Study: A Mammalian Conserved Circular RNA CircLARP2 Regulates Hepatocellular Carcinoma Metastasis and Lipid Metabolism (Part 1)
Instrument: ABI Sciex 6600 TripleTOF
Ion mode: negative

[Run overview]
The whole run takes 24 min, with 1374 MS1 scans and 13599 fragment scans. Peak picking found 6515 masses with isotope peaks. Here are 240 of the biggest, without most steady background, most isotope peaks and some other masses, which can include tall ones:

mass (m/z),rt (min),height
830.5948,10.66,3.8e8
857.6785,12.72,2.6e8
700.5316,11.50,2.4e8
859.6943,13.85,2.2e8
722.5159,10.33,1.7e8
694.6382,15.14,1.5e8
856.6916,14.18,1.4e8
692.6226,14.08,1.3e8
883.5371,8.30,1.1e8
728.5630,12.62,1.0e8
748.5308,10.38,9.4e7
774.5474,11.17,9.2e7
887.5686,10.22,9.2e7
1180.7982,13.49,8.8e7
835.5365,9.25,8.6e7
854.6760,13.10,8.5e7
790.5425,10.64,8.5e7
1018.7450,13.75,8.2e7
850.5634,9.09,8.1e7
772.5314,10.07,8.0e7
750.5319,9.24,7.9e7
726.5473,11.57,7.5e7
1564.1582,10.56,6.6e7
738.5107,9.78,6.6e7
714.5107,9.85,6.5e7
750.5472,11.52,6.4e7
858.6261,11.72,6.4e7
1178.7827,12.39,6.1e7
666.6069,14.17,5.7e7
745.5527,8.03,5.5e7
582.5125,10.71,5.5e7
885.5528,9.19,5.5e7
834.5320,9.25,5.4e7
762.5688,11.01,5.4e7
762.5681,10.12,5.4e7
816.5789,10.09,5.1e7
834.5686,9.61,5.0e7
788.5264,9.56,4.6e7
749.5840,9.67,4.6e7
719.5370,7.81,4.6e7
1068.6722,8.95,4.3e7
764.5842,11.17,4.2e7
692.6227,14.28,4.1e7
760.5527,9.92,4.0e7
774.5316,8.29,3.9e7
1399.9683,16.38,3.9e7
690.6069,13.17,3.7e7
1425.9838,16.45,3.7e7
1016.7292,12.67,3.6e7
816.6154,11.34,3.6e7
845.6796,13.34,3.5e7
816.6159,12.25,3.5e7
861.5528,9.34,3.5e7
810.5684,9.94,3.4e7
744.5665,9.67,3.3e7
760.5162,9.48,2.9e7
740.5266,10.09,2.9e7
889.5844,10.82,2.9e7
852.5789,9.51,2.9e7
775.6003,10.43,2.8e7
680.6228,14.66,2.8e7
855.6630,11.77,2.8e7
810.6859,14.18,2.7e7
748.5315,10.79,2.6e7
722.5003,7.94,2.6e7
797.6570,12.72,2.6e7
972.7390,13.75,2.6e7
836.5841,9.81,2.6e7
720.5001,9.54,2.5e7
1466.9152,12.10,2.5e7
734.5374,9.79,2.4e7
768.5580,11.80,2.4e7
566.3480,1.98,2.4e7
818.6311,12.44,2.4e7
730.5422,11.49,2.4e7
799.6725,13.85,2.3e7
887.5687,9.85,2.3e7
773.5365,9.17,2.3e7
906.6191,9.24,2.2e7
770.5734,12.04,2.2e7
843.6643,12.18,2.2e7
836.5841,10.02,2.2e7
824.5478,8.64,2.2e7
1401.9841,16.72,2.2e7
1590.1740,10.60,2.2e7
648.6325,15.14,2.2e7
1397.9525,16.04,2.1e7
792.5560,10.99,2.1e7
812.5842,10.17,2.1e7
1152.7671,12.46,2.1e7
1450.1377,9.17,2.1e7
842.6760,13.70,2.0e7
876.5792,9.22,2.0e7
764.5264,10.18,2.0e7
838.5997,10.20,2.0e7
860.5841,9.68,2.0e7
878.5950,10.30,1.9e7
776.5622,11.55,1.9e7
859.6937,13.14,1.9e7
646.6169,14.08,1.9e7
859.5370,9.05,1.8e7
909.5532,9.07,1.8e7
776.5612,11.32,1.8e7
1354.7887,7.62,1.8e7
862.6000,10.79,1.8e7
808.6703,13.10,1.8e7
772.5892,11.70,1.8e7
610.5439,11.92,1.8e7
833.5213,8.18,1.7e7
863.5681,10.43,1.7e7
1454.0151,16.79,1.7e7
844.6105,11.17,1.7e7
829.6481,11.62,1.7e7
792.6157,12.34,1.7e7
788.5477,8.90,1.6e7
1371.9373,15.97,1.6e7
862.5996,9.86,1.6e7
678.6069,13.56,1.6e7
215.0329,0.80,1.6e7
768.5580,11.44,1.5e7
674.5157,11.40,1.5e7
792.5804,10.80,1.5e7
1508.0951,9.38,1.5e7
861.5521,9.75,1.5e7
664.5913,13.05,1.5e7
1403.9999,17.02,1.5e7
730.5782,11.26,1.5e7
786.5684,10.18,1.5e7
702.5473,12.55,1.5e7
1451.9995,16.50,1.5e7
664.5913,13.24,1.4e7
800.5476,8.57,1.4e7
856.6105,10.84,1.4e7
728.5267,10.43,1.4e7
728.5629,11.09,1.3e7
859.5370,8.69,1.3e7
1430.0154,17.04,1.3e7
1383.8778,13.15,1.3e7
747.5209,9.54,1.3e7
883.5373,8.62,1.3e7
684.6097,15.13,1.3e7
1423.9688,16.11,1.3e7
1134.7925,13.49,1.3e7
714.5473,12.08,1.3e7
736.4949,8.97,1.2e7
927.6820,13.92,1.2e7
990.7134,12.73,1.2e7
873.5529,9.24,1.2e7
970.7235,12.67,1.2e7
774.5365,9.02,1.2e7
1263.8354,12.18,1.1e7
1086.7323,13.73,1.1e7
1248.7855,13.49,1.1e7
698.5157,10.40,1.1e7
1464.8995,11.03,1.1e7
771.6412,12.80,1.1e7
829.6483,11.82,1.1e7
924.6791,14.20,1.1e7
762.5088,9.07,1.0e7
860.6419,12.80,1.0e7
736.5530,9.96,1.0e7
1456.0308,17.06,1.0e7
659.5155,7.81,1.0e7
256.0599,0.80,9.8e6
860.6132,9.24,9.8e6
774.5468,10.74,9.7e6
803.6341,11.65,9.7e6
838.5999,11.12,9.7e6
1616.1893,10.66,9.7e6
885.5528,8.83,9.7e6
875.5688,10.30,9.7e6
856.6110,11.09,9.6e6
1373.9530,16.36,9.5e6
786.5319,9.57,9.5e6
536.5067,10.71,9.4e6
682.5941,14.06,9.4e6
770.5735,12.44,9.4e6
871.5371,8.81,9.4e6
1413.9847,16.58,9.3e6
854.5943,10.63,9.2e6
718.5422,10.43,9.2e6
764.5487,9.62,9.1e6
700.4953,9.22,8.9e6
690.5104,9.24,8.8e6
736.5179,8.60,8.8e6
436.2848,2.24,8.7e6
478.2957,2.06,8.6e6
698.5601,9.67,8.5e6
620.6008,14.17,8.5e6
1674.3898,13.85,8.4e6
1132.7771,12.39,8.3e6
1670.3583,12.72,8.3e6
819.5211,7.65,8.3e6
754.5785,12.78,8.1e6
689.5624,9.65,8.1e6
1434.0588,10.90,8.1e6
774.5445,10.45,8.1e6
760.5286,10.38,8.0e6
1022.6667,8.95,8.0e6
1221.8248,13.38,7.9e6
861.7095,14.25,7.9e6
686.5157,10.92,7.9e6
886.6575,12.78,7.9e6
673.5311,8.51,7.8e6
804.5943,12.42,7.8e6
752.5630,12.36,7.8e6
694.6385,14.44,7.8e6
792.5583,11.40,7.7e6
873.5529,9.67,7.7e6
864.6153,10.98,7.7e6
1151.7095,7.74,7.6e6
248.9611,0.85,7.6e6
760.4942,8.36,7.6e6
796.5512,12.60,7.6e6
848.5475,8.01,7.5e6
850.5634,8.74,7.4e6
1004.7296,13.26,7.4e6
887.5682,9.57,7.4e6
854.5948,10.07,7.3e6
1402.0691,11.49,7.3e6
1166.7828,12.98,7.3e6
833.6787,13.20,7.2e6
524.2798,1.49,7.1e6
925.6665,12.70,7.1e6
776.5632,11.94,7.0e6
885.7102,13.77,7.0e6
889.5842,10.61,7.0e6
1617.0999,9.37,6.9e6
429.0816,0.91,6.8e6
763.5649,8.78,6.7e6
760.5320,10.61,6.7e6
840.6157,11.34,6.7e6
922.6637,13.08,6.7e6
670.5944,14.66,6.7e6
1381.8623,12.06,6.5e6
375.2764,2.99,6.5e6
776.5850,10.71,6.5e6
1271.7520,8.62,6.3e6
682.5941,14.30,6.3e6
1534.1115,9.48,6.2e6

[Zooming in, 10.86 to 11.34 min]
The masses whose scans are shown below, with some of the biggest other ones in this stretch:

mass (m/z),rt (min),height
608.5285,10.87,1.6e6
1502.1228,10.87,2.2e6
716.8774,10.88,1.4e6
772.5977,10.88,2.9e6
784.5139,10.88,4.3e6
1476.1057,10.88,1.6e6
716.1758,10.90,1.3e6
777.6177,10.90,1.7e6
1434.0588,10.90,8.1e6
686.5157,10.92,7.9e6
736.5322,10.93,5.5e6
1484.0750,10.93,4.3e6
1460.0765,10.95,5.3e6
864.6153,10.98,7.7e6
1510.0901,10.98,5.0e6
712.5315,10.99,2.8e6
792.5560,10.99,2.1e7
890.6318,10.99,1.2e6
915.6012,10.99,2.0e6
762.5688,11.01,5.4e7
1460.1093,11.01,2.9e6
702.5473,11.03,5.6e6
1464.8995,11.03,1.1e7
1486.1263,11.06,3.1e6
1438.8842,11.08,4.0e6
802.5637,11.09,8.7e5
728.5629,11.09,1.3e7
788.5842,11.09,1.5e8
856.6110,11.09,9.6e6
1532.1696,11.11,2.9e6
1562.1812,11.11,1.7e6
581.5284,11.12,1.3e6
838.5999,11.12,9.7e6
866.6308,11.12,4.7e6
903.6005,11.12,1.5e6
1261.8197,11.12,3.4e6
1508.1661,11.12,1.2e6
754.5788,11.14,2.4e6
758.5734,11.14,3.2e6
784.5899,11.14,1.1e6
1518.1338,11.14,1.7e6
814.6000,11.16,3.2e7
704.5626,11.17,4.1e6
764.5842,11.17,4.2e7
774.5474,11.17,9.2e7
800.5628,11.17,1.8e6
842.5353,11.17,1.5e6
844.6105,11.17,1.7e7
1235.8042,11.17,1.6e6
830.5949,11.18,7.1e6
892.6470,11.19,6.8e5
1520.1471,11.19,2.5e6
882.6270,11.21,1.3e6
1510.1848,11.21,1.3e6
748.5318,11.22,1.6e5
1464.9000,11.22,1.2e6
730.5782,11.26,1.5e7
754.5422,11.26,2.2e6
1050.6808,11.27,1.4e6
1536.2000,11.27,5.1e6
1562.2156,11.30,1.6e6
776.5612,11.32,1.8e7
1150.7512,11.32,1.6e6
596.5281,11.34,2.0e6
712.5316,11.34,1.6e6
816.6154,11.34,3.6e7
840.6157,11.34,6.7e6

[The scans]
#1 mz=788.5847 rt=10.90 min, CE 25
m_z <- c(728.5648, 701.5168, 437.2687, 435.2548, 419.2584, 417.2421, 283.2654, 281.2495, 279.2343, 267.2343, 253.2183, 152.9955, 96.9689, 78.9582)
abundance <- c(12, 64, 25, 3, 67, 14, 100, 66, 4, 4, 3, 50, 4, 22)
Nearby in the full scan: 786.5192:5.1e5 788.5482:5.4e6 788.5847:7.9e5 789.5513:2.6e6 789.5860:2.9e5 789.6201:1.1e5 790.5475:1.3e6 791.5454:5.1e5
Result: Tentative composition C43H83NO9P-. Estimated probability 0.82. The spectrum may be mixed.
Peaks: 152.9955: C3H6O5P- | 279.2343: C18H31O2- | 281.2495: C18H33O2- | 283.2654: C18H35O2- | 417.2421: C21H38O6P- | 419.2584: C21H40O6P- | 437.2687: C21H42O7P-

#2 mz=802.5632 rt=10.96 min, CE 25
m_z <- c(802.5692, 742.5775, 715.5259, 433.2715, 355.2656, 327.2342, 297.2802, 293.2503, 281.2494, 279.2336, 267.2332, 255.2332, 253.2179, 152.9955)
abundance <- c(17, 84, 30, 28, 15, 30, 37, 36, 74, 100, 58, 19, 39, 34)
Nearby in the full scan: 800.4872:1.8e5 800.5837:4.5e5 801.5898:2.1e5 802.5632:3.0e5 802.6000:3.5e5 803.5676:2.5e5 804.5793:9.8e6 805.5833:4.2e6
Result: Likely formula C43H82NO10P ([M-H]-, ion C43H81NO10P-). Estimated probability 0.87. Class: Glycerophospholipids. The spectrum may be mixed.
Peaks: 152.9955: C3H6O5P- | 253.2179: C16H29O2- | 255.2332: C16H31O2- | 267.2332: C17H31O2- | 279.2336: C18H31O2- | 281.2494: C18H33O2- | 293.2503: C19H33O2- | 297.2802: C19H37O2- | 327.2342: C22H31O2- | 355.2656: C24H35O2- | 802.5692: C43H81NO10P- (precursor)

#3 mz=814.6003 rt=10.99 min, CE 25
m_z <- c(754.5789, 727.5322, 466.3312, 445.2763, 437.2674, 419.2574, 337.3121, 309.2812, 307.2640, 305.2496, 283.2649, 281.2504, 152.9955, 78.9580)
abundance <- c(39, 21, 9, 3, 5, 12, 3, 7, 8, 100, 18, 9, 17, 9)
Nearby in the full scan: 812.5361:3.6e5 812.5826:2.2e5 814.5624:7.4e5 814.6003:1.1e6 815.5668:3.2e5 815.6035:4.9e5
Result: Tentatively the lipid PC O-36:3 (C44H84NO7P, [M+HCOO]-). Estimated probability 0.55.
Peaks: 152.9955: C3H6O5P- | 281.2504: C18H33O2- | 283.2649: C18H35O2- | 305.2496: C20H33O2- | 309.2812: C20H37O2- | 419.2574: C21H40O6P- | 437.2674: C21H42O7P- | 466.3312: C23H49NO6P- | 727.5322: C41H76O8P- | 754.5789: C43H81NO7P-

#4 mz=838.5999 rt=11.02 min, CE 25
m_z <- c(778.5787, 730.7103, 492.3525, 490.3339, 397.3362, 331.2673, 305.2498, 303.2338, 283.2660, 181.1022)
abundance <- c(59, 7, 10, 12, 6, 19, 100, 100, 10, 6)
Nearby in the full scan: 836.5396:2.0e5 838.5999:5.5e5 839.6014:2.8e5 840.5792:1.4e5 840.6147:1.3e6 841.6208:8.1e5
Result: Likely formula C46H84NO7P ([M+HCOO]-, ion C47H85NO9P-). Estimated probability 0.96.
Peaks: 181.1022: C14H13- | 283.2660: C18H35O2- | 303.2338: C20H31O2- | 305.2498: C20H33O2- | 778.5787: C45H81NO7P-

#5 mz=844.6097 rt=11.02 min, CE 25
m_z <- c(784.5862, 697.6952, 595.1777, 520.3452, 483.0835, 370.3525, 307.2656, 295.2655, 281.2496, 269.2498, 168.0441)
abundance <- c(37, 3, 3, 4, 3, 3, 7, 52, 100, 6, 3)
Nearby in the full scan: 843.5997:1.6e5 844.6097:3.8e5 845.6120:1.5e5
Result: Level 3: PC 18:1_19:1 | C45H86NO8P | [M+HCOO]-.
Peaks: 269.2498: C17H33O2- | 281.2496: C18H33O2- | 295.2655: C19H35O2- | 307.2656: C20H35O2- | 784.5862: C44H83NO8P-

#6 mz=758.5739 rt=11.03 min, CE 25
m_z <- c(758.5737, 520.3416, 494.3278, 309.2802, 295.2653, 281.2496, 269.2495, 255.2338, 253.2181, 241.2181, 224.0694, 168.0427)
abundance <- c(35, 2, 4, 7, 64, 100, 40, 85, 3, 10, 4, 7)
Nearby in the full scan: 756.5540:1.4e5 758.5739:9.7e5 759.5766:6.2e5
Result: Composition C42H81NO8P-; not identified further. Estimated probability 1.00. Class: Glycerophospholipids.
Peaks: 168.0427: C4H11NO4P- | 241.2181: C15H29O2- | 255.2338: C16H31O2- | 269.2495: C17H33O2- | 281.2496: C18H33O2- | 295.2653: C19H35O2- | 309.2802: C20H37O2- | 494.3278: C24H49NO7P- | 758.5737: C42H81NO8P- (precursor)

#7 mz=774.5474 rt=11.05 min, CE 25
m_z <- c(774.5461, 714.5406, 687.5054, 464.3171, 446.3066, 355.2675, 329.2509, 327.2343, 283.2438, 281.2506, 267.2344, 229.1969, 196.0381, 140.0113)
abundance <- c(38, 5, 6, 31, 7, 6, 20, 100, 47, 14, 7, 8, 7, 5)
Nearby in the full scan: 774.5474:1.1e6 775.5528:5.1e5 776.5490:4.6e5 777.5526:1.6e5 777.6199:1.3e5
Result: Tentatively the lipid PE O-40:7 (C45H78NO7P, [M-H]-). Estimated probability 0.56.
Peaks: 140.0113: C2H7NO4P- | 196.0381: C5H11NO5P- | 229.1969: C17H25- | 267.2344: C17H31O2- | 283.2438: C21H31- | 327.2343: C22H31O2- | 446.3066: C23H45NO5P- | 774.5461: C45H77NO7P- (precursor)

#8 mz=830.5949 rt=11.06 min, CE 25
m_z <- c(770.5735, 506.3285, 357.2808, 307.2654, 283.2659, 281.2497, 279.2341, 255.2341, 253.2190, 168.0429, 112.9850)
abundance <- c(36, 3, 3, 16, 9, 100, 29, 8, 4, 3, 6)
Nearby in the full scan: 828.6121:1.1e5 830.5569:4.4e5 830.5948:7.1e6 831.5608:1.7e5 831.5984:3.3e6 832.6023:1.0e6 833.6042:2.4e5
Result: Level 3: PC 18:1_18:1 | C44H84NO8P | [M+HCOO]-.
Peaks: 255.2341: C16H31O2- | 279.2341: C18H31O2- | 281.2497: C18H33O2- | 283.2659: C18H35O2- | 307.2654: C20H35O2- | 770.5735: C43H81NO8P-

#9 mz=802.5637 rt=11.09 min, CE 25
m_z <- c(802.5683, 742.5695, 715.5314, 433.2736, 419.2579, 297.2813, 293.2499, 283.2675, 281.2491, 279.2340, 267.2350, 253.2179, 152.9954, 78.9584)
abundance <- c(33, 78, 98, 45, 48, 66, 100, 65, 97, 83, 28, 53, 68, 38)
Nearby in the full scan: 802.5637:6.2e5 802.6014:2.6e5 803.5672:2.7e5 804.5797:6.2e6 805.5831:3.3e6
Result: Level 3: PS 18:1_19:0 | C43H82NO10P | [M-H]-.
Peaks: 78.9584: O3P- | 152.9954: C3H6O5P- | 253.2179: C16H29O2- | 279.2340: C18H31O2- | 281.2491: C18H33O2- | 293.2499: C19H33O2- | 297.2813: C19H37O2- | 419.2579: C21H40O6P- | 433.2736: C22H42O6P- | 715.5314: C40H76O8P- | 802.5683: C43H81NO10P- (precursor)

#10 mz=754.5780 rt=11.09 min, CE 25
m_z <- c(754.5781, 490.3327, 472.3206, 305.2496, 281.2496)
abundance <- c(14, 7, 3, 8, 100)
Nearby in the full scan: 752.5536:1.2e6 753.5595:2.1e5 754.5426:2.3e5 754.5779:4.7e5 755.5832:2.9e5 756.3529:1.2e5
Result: Composition C43H81NO7P-; not identified further. Estimated probability 0.98. Class: Glycerophospholipids.
Peaks: 281.2496: C18H33O2- | 305.2496: C20H33O2- | 490.3327: C25H49NO6P- | 754.5781: C43H81NO7P- (precursor)

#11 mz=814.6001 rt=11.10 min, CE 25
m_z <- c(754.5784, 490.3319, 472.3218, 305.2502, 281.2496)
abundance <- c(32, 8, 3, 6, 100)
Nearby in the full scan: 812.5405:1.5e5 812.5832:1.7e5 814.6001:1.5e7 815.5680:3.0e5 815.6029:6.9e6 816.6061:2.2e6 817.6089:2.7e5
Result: Likely formula C44H84NO7P ([M+HCOO]-, ion C45H85NO9P-). Estimated probability 0.96. Class: Glycerophospholipids.
Peaks: 281.2496: C18H33O2- | 305.2502: C20H33O2- | 490.3319: C25H49NO6P- | 754.5784: C43H81NO7P-

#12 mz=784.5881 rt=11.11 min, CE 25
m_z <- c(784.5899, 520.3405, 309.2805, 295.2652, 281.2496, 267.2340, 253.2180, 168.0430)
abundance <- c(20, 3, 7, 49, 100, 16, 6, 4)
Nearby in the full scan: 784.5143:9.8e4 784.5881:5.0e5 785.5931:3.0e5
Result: Likely formula C44H84NO8P ([M-H]-, ion C44H83NO8P-). Estimated probability 0.98. Class: Glycerophospholipids.
Peaks: 253.2180: C16H29O2- | 267.2340: C17H31O2- | 281.2496: C18H33O2- | 295.2652: C19H35O2- | 309.2805: C20H37O2- | 784.5899: C44H83NO8P- (precursor)

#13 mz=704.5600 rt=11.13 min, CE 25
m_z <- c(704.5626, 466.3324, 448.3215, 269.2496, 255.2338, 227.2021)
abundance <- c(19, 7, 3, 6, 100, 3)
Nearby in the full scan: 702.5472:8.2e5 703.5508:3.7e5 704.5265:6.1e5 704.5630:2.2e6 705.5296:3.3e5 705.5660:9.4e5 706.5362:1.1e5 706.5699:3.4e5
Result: Likely formula C39H80NO7P ([M-H]-, ion C39H79NO7P-). Estimated probability 0.98.
Peaks: 255.2338: C16H31O2- | 269.2496: C17H33O2- | 466.3324: C23H49NO6P- | 704.5626: C39H79NO7P- (precursor)

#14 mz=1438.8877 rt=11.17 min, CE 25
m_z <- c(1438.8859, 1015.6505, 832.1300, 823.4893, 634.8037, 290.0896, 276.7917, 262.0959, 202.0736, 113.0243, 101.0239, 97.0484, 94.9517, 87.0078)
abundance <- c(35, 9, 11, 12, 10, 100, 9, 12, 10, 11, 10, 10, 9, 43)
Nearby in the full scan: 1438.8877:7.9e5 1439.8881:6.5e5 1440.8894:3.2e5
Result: Tentatively GM2 d20:1/20:0, CCCCCCCCCCCCCCCC=CC(O)C(COC1OC(CO)C(OC2OC(CO)C(OC3OC(CO)C(O)C(O)C3NC(C)=O)C(OC3(C(=O)O)CC(O)C(NC(C)=O)C(C(O)C(O)CO)O3)C2O)C(O)C1O)NC(=O)CCCCCCCCCCCCCCCCCCC or a related isomer (C71H129N3O26, [M-H]-). Estimated probability 0.52.
Peaks: 101.0239: C4H5O3- | 113.0243: C5H5O3- | 202.0736: C8H12NO5- | 262.0959: C13H14N2O4-• | 290.0896: C11H16NO8- | 1438.8859: C71H128N3O26- (precursor)

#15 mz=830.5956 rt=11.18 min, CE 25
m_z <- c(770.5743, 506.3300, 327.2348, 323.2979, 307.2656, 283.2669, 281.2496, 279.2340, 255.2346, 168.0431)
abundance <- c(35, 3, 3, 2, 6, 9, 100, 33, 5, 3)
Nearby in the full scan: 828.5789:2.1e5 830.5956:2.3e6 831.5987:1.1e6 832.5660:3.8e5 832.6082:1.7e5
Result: phosphatidylcholine; PC 18:1_18:1; C44H84NO8P; [M+HCOO]-.
Peaks: 255.2346: C16H31O2- | 279.2340: C18H31O2- | 281.2496: C18H33O2- | 307.2656: C20H35O2- | 770.5743: C43H81NO8P-

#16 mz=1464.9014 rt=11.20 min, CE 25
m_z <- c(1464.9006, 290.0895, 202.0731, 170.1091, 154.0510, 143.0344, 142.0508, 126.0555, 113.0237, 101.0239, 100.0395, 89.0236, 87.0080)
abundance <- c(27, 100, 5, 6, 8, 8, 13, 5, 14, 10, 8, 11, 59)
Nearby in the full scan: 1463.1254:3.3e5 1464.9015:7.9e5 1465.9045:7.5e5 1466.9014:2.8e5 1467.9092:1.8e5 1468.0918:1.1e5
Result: Likely formula C73H131N3O26 ([M-H]-, ion C73H130N3O26-). Estimated probability 0.75.
Peaks: 101.0239: C4H5O3- | 113.0237: C3H3N3O2-• | 126.0555: C6H8NO2- | 142.0508: C6H8NO3- | 154.0510: C7H8NO3- | 202.0731: C8H12NO5- | 290.0895: C11H16NO8- | 1464.9006: C73H130N3O26- (precursor)

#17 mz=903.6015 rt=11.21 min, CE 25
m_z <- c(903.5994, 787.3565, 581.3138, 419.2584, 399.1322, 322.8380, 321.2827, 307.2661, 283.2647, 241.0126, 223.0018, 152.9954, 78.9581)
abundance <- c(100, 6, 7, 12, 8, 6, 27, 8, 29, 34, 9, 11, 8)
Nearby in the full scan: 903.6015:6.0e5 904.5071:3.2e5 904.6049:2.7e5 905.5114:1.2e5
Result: [M-H]- of PI 18:0_21:2, C48H89O13P (rule-based lipid annotation).
Peaks: 152.9954: C3H6O5P- | 223.0018: C6H8O7P- | 241.0126: C6H10O8P- | 283.2647: C18H35O2- | 307.2661: C20H35O2- | 419.2584: C21H40O6P- | 903.5994: C48H88O13P- (precursor)

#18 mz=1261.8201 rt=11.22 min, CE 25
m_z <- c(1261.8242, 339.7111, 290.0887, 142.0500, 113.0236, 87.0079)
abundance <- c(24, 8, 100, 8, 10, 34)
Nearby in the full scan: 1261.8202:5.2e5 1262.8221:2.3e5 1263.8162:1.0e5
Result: Likely formula C65H118N2O21 ([M-H]-, ion C65H117N2O21-). Estimated probability 0.86. Class: Sphingolipids.
Structure candidates for C65H118N2O21 [M-H]-, most likely first: 18% GM3 d18:1/24:1, CCCCCCCCC=CCCCCCCCCCCCCCC(=O)NC(COC1OC(CO)C(OC2OC(CO)C(O)C(OC3(C(=O)O)CC(O)C(NC(C)=O)C(C(O)C(O)CO)O3)C2O)C(O)C1O)C(O)C=CCCCCCCCCCCCCC | 7% GM3 d20:1/22:1, CCCCCCCCC=CCCCCCCCCCCCC(=O)NC(COC1OC(CO)C(OC2OC(CO)C(O)C(OC3(C(=O)O)CC(O)C(NC(C)=O)C(C(O)C(O)CO)O3)C2O)C(O)C1O)C(O)C=CCCCCCCCCCCCCCCC | 3% CCCCCCC=CCCCCCCCCCC(=O)NC(COC1OC(CO)C(OC2OC(CO)C(O)C(OC3(C(=O)O)CC(O)C(NC(C)=O)C(C(O)C(O)CO)O3)C2O)C(O)C1O)C(O)C=CCCCCCCCCCCCCCCCCCCC | 72% none of these
Peaks: 290.0887: C11H16NO8- | 1261.8242: C65H117N2O21- (precursor)

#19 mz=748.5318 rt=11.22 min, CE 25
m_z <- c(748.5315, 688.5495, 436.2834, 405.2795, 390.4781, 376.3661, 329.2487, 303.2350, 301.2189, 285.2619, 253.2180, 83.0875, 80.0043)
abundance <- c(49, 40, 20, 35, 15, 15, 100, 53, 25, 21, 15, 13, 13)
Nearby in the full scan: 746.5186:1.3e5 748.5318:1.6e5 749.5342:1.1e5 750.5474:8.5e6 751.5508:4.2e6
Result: Likely formula C43H76NO7P ([M-H]-, ion C43H75NO7P-). Estimated probability 0.93.
Peaks: 83.0875: C6H11- | 253.2180: C16H29O2- | 301.2189: C20H29O2- | 329.2487: C22H33O2- | 405.2795: C21H42O5P- | 436.2834: C21H43NO6P- | 748.5315: C43H75NO7P- (precursor)

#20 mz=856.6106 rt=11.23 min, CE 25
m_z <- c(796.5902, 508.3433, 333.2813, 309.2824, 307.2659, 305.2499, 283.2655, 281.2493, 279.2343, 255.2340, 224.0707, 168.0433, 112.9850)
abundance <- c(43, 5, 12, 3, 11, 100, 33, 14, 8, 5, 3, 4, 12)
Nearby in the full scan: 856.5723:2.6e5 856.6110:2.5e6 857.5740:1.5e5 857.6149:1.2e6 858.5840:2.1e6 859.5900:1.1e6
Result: [M+HCOO]- of PC 38:3, C46H86NO8P (rule-based lipid annotation).
Peaks: 255.2340: C16H31O2- | 279.2343: C18H31O2- | 281.2493: C18H33O2- | 283.2655: C18H35O2- | 305.2499: C20H33O2- | 307.2659: C20H35O2- | 333.2813: C22H37O2- | 508.3433: C25H51NO7P- | 796.5902: C45H83NO8P-

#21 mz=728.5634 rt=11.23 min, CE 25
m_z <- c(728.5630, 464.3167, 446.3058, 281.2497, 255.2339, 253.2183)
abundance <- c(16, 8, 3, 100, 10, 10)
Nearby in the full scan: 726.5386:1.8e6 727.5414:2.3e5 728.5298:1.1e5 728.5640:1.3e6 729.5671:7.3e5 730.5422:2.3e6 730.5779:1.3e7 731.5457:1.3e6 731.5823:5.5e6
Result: Likely formula C41H80NO7P ([M-H]-, ion C41H79NO7P-). Estimated probability 0.98.
Peaks: 253.2183: C16H29O2- | 255.2339: C16H31O2- | 281.2497: C18H33O2- | 464.3167: C23H47NO6P- | 728.5630: C41H79NO7P- (precursor)

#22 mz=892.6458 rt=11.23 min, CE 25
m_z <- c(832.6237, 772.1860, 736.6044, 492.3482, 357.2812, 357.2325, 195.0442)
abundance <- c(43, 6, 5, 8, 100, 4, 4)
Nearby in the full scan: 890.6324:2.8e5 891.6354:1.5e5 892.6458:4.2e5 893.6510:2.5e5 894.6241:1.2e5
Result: Likely formula C50H90NO7P ([M+HCOO]-, ion C51H91NO9P-). Estimated probability 0.96. Class: Glycerophospholipids.
Peaks: 195.0442: C6H12O5P- | 357.2812: C24H37O2- | 492.3482: C25H51NO6P- | 736.6044: C44H83NO5P- | 832.6237: C49H87NO7P-

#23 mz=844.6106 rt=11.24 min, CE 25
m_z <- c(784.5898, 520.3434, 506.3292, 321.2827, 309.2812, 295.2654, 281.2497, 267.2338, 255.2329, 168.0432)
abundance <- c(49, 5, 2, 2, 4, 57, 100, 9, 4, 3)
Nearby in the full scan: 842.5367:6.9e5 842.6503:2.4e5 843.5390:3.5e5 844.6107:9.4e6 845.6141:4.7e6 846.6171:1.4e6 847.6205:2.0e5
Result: phosphatidylcholine; PC 18:1_19:1; C45H86NO8P; [M+HCOO]-.
Peaks: 255.2329: C16H31O2- | 267.2338: C17H31O2- | 281.2497: C18H33O2- | 295.2654: C19H35O2- | 309.2812: C20H37O2- | 520.3434: C26H51NO7P- | 784.5898: C44H83NO8P-

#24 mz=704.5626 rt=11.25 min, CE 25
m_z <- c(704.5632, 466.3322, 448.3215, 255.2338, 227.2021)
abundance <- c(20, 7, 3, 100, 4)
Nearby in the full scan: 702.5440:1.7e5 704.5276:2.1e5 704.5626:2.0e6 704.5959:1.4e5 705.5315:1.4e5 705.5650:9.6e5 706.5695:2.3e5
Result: Composition C39H79NO7P-; not identified further. Estimated probability 0.98.
Peaks: 255.2338: C16H31O2- | 466.3322: C23H49NO6P- | 704.5632: C39H79NO7P- (precursor)

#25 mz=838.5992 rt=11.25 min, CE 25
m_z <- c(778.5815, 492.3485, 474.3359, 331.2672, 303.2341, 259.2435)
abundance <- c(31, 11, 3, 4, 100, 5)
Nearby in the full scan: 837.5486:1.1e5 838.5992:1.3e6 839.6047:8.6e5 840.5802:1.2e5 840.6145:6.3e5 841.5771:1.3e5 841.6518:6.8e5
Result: Likely formula C46H84NO7P ([M+HCOO]-, ion C47H85NO9P-). Estimated probability 0.93.
Peaks: 259.2435: C19H31- | 303.2341: C20H31O2- | 492.3485: C25H51NO6P-

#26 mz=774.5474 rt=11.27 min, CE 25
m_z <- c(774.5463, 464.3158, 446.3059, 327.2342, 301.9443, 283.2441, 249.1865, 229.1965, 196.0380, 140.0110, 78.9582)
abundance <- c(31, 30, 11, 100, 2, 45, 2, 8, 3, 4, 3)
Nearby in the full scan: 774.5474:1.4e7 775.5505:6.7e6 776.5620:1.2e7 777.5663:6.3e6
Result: Composition C45H77NO7P-; not identified further. Estimated probability 1.00.
Peaks: 229.1965: C17H25- | 283.2441: C21H31- | 327.2342: C22H31O2- | 446.3059: C23H45NO5P- | 464.3158: C23H47NO6P- | 774.5463: C45H77NO7P- (precursor)

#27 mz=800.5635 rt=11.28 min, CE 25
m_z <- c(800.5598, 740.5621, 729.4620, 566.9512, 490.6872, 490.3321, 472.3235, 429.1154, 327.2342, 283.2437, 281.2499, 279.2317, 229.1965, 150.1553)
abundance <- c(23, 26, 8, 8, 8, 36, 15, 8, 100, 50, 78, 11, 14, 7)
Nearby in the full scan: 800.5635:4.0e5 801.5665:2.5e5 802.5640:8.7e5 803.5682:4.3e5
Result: Likely formula C47H80NO7P ([M-H]-, ion C47H79NO7P-). Estimated probability 0.91. Class: Glycerophospholipids.
Peaks: 229.1965: C17H25- | 281.2499: C18H33O2- | 283.2437: C21H31- | 327.2342: C22H31O2- | 490.3321: C25H49NO6P- | 800.5598: C47H79NO7P- (precursor)

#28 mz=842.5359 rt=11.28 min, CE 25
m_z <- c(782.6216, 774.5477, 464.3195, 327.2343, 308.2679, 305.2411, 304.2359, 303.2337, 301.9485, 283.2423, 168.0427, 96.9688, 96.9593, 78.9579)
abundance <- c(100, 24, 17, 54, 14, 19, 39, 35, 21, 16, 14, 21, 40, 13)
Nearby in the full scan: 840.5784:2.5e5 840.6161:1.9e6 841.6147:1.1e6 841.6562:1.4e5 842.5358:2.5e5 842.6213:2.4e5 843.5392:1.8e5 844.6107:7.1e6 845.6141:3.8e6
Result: This mass peaks at the same time as that of scan 7, and the two masses fit one molecule, C45H78NO7P, as [M-H]- there and [M-H+HCOONa]- here. So this ion is probably C46H78NNaO9P-.

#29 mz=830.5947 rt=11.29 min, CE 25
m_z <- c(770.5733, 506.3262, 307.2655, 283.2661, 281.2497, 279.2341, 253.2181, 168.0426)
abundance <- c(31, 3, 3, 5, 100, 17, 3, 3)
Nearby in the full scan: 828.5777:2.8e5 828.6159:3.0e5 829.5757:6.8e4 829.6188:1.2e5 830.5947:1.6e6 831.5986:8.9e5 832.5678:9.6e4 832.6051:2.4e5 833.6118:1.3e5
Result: Fragments are those of a phosphatidylcholine. Mass fits PC 18:1_18:1, C44H84NO8P, as [M+HCOO]-.
Peaks: 279.2341: C18H31O2- | 281.2497: C18H33O2- | 283.2661: C18H35O2- | 770.5733: C43H81NO8P-

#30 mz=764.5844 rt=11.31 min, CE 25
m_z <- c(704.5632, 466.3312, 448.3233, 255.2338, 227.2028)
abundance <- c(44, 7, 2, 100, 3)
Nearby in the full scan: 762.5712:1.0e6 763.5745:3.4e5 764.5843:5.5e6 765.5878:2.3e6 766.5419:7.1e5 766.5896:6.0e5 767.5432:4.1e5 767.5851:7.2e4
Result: Likely formula C40H82NO7P ([M+HCOO]-, ion C41H83NO9P-). Estimated probability 0.98. Class: Glycerophospholipids.
Peaks: 255.2338: C16H31O2- | 466.3312: C23H49NO6P- | 704.5632: C39H79NO7P-

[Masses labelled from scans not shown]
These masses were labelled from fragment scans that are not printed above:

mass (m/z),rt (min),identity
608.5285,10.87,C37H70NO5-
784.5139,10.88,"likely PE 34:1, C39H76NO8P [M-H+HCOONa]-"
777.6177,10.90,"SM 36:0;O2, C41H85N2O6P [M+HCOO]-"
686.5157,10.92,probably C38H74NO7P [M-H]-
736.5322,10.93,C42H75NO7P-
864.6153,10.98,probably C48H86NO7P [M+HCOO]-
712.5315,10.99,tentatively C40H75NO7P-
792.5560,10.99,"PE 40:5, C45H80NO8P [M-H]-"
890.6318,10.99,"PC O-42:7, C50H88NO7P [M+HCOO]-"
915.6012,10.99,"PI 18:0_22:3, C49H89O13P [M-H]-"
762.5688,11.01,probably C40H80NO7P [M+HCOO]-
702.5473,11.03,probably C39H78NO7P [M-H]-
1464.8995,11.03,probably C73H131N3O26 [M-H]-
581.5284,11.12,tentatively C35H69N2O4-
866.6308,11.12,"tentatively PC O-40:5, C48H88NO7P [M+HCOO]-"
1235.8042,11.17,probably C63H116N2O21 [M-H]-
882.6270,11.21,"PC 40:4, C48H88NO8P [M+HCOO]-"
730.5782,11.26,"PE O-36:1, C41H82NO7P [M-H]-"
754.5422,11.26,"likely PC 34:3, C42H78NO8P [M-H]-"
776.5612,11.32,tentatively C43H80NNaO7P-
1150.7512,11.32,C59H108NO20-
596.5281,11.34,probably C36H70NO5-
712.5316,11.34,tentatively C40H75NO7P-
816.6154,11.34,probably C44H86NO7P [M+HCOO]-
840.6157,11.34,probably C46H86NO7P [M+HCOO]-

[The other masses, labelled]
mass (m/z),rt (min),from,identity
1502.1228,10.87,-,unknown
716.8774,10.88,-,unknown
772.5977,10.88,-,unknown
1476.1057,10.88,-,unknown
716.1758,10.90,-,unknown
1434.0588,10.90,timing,probably [2M-H]- of the molecule that gives 784.5139 (likely PE 34:1)
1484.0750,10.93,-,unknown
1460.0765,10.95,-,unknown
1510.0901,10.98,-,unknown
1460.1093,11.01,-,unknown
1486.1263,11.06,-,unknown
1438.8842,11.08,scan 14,"tentatively GM2 d20:1/20:0 or an isomer, C71H129N3O26 [M-H]-"
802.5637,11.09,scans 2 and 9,"PS 18:1_19:0, C43H82NO10P [M-H]-"
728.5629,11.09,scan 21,probably C41H80NO7P [M-H]-
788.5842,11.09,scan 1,tentatively C43H83NO9P- (the spectrum may be mixed)
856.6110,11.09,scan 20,"PC 38:3, C46H86NO8P [M+HCOO]-"
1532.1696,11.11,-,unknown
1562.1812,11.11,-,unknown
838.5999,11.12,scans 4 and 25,probably C46H84NO7P [M+HCOO]-
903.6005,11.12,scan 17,"PI 18:0_21:2, C48H89O13P [M-H]-"
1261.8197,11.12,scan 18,probably C65H118N2O21 [M-H]-
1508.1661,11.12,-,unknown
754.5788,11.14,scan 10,C43H81NO7P-
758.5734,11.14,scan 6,C42H81NO8P-
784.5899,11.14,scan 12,probably C44H84NO8P [M-H]-
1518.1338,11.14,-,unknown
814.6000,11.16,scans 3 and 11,"tentatively PC O-36:3, C44H84NO7P [M+HCOO]-"
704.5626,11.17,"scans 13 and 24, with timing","C39H79NO7P-, probably an in-source fragment of the molecule that gives 764.5842 (C40H82NO7P)"
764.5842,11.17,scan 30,probably C40H82NO7P [M+HCOO]-
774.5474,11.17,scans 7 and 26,"tentatively PE O-40:7, C45H78NO7P [M-H]-"
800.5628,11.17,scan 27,probably C47H80NO7P [M-H]-
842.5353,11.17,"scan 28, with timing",probably [M-H+HCOONa]- of the molecule that gives 774.5474 (tentatively PE O-40:7)
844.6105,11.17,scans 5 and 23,"PC 18:1_19:1, C45H86NO8P [M+HCOO]-"
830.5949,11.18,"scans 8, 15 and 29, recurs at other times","PC 18:1_18:1, C44H84NO8P [M+HCOO]- (perhaps background, or a peak's tail)"
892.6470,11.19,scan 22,probably C50H90NO7P [M+HCOO]-
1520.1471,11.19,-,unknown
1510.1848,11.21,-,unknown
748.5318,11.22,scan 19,probably C43H76NO7P [M-H]-
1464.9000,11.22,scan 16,probably C73H131N3O26 [M-H]-
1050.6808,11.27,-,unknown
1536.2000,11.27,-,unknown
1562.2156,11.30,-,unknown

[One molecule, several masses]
- At 10.88 min, 2 masses probably come from one molecule, likely PE 34:1 (C39H76NO8P): 784.5139 [M-H+HCOONa]- and 1434.0588 [2M-H]-.
- At 11.17 min, 2 masses probably come from one molecule, tentatively PE O-40:7 (C45H78NO7P): 774.5474 [M-H]- and 842.5353 [M-H+HCOONa]-.
- At 11.17 min, 2 masses probably come from one molecule, C40H82NO7P: 764.5842 [M+HCOO]- and 704.5626 fragment.